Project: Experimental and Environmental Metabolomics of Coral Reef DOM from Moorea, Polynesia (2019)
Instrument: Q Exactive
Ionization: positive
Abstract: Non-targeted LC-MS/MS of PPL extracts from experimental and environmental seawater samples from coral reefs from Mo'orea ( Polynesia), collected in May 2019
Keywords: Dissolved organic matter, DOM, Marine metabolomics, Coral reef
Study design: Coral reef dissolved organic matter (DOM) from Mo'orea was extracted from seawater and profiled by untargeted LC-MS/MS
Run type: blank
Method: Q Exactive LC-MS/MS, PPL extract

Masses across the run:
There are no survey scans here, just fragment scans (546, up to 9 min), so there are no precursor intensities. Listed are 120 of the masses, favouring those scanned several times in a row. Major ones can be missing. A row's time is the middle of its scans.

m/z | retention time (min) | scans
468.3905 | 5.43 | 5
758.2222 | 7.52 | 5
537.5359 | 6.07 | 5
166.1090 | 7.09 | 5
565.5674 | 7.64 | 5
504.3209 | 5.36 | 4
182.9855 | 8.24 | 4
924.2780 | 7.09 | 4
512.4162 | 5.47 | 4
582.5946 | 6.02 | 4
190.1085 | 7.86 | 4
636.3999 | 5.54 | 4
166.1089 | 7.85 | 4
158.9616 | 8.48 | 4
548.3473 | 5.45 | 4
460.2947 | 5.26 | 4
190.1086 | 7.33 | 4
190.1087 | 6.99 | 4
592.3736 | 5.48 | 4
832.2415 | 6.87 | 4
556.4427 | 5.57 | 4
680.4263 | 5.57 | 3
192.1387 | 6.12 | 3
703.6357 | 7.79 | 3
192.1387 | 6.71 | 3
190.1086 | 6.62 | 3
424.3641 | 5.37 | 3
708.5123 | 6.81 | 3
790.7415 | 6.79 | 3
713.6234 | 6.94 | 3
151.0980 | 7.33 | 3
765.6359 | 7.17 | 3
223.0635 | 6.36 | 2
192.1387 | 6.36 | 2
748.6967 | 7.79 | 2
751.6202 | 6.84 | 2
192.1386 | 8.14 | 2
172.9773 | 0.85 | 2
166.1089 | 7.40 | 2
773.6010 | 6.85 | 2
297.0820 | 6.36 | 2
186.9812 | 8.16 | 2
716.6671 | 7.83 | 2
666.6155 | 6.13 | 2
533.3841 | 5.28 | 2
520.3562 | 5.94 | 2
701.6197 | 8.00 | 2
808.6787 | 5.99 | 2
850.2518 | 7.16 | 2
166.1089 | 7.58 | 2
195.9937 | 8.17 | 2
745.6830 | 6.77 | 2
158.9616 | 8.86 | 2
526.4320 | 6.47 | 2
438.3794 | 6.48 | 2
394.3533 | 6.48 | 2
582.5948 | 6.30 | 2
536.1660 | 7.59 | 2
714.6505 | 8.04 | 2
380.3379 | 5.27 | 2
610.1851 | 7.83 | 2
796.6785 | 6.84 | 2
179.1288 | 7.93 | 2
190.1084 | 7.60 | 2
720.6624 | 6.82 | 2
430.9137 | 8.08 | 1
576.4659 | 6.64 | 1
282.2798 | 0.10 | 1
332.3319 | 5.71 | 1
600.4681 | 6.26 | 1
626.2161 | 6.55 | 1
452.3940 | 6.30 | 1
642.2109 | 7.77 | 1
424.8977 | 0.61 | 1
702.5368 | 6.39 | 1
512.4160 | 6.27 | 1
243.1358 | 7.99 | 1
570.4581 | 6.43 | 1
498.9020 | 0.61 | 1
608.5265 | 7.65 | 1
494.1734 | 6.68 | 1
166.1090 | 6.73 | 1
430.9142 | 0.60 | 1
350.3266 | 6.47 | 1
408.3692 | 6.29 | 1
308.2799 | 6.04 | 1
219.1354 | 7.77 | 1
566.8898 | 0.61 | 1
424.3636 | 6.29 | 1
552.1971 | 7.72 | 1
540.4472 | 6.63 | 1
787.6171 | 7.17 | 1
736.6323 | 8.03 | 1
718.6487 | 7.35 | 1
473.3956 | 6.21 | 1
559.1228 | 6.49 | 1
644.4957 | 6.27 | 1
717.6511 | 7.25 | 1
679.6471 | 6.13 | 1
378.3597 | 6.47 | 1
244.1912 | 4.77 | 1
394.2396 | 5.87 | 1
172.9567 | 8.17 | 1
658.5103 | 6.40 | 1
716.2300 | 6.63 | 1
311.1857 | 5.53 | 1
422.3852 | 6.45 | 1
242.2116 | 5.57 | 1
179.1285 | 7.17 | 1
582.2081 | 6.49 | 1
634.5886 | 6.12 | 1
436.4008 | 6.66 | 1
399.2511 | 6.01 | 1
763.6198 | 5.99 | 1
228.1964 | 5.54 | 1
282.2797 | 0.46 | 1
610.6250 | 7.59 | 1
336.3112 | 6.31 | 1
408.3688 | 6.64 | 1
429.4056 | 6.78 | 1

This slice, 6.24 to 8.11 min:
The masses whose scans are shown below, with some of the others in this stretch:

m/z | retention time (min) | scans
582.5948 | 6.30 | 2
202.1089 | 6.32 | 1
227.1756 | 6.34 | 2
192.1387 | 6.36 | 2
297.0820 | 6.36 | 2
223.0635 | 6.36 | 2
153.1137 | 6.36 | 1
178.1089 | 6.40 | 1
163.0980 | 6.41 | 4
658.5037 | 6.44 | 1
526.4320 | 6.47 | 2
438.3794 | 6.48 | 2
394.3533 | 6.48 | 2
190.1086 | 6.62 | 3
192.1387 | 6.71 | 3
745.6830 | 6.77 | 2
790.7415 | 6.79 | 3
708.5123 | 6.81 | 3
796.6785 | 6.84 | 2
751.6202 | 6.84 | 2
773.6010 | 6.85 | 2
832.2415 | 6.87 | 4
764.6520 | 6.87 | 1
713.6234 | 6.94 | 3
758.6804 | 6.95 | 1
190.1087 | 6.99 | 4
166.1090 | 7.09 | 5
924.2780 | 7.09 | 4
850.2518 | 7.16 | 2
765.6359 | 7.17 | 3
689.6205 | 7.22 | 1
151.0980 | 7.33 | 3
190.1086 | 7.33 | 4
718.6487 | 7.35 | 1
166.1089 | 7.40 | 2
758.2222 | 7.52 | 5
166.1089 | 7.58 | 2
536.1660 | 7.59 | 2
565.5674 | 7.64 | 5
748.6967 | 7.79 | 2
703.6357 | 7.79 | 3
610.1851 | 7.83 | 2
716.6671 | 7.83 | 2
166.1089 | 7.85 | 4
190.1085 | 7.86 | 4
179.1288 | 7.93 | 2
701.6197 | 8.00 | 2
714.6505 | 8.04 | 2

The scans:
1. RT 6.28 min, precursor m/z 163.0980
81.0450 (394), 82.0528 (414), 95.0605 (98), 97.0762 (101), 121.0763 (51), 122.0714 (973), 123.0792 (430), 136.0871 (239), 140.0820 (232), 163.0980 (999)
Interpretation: The ion is C8H11N4+. Estimated probability 1.00.
Assigned peaks: 163.0980 precursor | 136.0871 C7H10N3+ (HCN lost) | 123.0792 C6H9N3+• | 122.0714 C6H8N3+ (C2H3N lost) | 121.0763 C7H9N2+ (CH2N2 lost) | 97.0762 C5H9N2+ (C3H2N2 lost) | 95.0605 C5H7N2+ (C3H4N2 lost) | 81.0450 C4H5N2+ (C4H6N2 lost)

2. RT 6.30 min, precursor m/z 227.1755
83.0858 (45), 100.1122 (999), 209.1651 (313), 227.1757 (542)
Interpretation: The ion is C12H23N2O2+. Estimated probability 1.00.
Assigned peaks: 227.1757 precursor | 209.1651 C12H21N2O+ (H2O lost) | 100.1122 C6H14N+ | 83.0858 C6H11+

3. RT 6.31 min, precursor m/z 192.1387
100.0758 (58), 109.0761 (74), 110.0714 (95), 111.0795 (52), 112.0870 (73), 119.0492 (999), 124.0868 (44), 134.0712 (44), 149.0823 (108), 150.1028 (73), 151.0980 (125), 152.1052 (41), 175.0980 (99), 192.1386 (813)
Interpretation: The ion is C12H18NO+. Estimated probability 1.00. Likely class: Benzene and substituted derivatives.
Assigned peaks: 192.1386 precursor | 119.0492 C8H7O+ (C4H11N lost) | 100.0758 C5H10NO+ (C7H8 lost)

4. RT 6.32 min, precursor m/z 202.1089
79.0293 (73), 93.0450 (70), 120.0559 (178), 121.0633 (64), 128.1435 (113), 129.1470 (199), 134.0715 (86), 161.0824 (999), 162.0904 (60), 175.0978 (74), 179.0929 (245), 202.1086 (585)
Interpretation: The ion is C10H12N5+. Estimated probability 1.00.
Assigned peaks: 202.1086 precursor | 175.0978 C9H11N4+ (HCN lost) | 161.0824 C8H9N4+ (C2H3N lost) | 134.0715 C7H8N3+ (C3H4N2 lost) | 120.0559 C6H6N3+ (C4H6N2 lost) | 93.0450 C5H5N2+ | 79.0293 C4H3N2+

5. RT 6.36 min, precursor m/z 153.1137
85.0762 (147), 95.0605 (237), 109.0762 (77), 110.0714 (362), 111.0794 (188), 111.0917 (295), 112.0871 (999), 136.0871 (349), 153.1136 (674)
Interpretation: The ion is C7H13N4+. Estimated probability 1.00.
Assigned peaks: 153.1136 precursor | 136.0871 C7H10N3+ (NH3 lost) | 112.0871 C5H10N3+ (C2H3N lost) | 111.0917 C6H11N2+ (CH2N2 lost) | 110.0714 C5H8N3+ (C2H5N lost) | 109.0762 C6H9N2+ (CH4N2 lost) | 95.0605 C5H7N2+ (C2H6N2 lost) | 85.0762 C4H9N2+ (C3H4N2 lost)

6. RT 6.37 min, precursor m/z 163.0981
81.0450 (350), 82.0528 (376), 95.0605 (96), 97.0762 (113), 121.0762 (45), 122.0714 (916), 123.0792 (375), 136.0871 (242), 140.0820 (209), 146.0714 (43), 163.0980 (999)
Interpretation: The ion is C8H11N4+. Estimated probability 1.00.
Assigned peaks: 163.0980 precursor | 146.0714 C8H8N3+ (NH3 lost) | 136.0871 C7H10N3+ (HCN lost) | 123.0792 C6H9N3+• | 122.0714 C6H8N3+ (C2H3N lost) | 121.0762 C7H9N2+ (CH2N2 lost) | 97.0762 C5H9N2+ (C3H2N2 lost) | 95.0605 C5H7N2+ (C3H4N2 lost) | 81.0450 C4H5N2+ (C4H6N2 lost)

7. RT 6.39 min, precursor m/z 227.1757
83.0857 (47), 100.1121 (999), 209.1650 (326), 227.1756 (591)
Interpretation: The ion is C12H23N2O2+. Estimated probability 1.00.
Assigned peaks: 227.1756 precursor | 209.1650 C12H21N2O+ (H2O lost) | 100.1121 C6H14N+ | 83.0857 C6H11+

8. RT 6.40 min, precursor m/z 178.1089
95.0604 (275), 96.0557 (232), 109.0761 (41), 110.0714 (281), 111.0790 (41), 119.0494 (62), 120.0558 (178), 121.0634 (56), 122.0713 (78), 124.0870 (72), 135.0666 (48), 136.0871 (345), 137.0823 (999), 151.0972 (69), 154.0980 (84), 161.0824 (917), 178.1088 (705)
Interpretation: The ion is C8H12N5+. Estimated probability 1.00.
Assigned peaks: 178.1088 precursor | 161.0824 C8H9N4+ (NH3 lost) | 151.0972 C7H11N4+ (HCN lost) | 137.0823 C6H9N4+ (C2H3N lost) | 136.0871 C7H10N3+ (CH2N2 lost) | 135.0666 C6H7N4+ (C2H5N lost) | 124.0870 C6H10N3+ (C2H2N2 lost) | 122.0713 C6H8N3+ (C2H4N2 lost) | 120.0558 C6H6N3+ (C2H6N2 lost) | 110.0714 C5H8N3+ (C3H4N2 lost) | 109.0761 C6H9N2+ (C2H3N3 lost) | 96.0557 C4H6N3+ (C4H6N2 lost) | 95.0604 C5H7N2+ (C3H5N3 lost)

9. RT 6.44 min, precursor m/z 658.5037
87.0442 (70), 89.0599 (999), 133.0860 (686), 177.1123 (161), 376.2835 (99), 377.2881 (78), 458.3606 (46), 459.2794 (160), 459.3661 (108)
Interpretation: By mass alone: 89.0599 C4H9O2+, 87.0442 C4H7O2+. Commonly read as 89.0599 (polyethylene glycol unit), though other structures fit. No confident formula. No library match.

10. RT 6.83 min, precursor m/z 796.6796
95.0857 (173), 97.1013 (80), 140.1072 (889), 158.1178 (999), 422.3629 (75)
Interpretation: By mass alone: 158.1178 C8H16NO2+, 140.1072 C8H14NO+, 97.1013 C7H13+, 95.0857 C7H11+. No confident formula. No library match.

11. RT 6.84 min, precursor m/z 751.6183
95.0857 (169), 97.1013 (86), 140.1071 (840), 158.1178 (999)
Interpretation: Best ion formula, uncertain: C44H83N2O7+. Estimated probability 0.51.
Assigned peaks: 158.1178 C8H16NO2+ | 140.1071 C8H14NO+ | 97.1013 C7H13+ | 95.0857 C7H11+

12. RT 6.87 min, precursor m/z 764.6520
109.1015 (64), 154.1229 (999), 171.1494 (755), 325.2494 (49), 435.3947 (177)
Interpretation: By mass alone: 154.1229 C9H16NO+, 109.1015 C8H13+. No confident formula. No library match.

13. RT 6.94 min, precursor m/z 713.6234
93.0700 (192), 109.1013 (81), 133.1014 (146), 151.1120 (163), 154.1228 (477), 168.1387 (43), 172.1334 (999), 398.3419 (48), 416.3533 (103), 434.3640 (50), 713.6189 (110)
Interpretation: By mass alone: 151.1120 C10H15O+, 133.1014 C10H13+, 109.1013 C8H13+, 93.0700 C7H9+. Formula candidates: C45H81N2O4+ 0.11. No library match.

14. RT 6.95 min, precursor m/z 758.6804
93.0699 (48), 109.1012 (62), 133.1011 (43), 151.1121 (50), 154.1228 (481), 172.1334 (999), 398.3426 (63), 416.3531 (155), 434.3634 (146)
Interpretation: By mass alone: 154.1228 C9H16NO+, 109.1012 C8H13+. No confident formula. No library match.

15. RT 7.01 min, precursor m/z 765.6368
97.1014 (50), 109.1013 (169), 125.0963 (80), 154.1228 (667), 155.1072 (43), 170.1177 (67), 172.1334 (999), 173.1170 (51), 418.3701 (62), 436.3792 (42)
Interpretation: By mass alone: 125.0963 C8H13O+, 109.1013 C8H13+, 97.1014 C7H13+. No confident formula. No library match.

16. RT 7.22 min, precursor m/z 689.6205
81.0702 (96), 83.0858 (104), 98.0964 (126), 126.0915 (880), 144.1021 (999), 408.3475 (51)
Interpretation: Formula candidates: C43H81N2O4+ 0.67. Under C43H81N2O4+: assigned product ions: 408.3475 C25H46NO3+, 144.1021 C7H14NO2+, 126.0915 C7H12NO+, 98.0964 C6H12N+, 83.0858 C6H11+, 81.0702 C6H9+. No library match.

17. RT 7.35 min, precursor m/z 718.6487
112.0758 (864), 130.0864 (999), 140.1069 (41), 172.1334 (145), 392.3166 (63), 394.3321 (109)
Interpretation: Formula candidates: C42H89NO5P+ 0.30. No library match.

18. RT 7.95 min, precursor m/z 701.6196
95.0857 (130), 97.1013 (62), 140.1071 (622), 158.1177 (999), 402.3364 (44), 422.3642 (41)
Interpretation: Best ion formula, uncertain: C44H81N2O4+. The call may need more than this one scan. Estimated probability 0.56.
Assigned peaks: 422.3642 C26H48NO3+ | 402.3364 C26H44NO2+ | 158.1177 C8H16NO2+ | 140.1071 C8H14NO+ | 97.1013 C7H13+ | 95.0857 C7H11+

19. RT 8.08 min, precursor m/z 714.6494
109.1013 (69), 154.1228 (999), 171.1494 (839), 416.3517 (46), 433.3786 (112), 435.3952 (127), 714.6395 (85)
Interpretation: By mass alone: 154.1228 C9H16NO+, 109.1013 C8H13+. No confident formula. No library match.

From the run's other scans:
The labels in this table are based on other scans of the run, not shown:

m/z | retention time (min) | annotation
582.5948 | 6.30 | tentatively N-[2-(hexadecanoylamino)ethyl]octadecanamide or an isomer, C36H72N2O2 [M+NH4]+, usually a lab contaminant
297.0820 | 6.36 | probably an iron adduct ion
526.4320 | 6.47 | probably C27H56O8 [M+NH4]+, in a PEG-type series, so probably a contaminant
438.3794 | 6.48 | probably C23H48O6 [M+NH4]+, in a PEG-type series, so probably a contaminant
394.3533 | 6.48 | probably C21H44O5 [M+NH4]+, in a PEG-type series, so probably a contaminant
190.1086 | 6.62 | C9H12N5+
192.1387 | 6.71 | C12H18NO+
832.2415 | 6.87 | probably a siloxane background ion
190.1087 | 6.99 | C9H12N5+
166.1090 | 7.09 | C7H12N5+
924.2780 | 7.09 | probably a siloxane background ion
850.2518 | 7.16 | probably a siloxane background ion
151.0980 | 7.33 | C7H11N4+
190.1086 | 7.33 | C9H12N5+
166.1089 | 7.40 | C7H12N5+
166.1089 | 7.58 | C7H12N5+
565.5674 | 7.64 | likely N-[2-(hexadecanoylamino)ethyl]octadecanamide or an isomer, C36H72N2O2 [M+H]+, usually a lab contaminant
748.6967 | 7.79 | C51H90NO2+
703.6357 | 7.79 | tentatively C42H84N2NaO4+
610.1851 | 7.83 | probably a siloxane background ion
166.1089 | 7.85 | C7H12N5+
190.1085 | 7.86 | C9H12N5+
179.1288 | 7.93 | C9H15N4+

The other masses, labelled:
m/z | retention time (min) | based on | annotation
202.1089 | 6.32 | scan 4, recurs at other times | C10H12N5+ (perhaps background, or a peak's tail)
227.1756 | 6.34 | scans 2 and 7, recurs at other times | C12H23N2O2+ (perhaps background, or a peak's tail)
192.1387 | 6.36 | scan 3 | C12H18NO+
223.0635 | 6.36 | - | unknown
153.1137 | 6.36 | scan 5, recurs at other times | C7H13N4+ (perhaps background, or a peak's tail)
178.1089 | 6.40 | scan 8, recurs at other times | C8H12N5+ (perhaps background, or a peak's tail)
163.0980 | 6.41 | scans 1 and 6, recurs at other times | C8H11N4+ (perhaps background, or a peak's tail)
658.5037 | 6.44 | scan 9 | unknown
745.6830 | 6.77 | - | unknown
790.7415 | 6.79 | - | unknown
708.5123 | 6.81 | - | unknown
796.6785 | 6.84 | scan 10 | unknown
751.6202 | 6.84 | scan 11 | tentatively C44H83N2O7+
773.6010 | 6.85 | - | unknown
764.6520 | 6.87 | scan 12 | unknown
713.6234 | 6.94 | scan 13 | unknown
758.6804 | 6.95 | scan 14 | unknown
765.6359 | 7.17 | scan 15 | unknown
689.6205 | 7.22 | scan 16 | unknown
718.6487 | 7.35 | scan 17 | unknown
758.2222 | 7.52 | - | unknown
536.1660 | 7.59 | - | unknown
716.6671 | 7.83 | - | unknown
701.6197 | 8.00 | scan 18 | tentatively C44H81N2O4+
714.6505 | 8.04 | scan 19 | unknown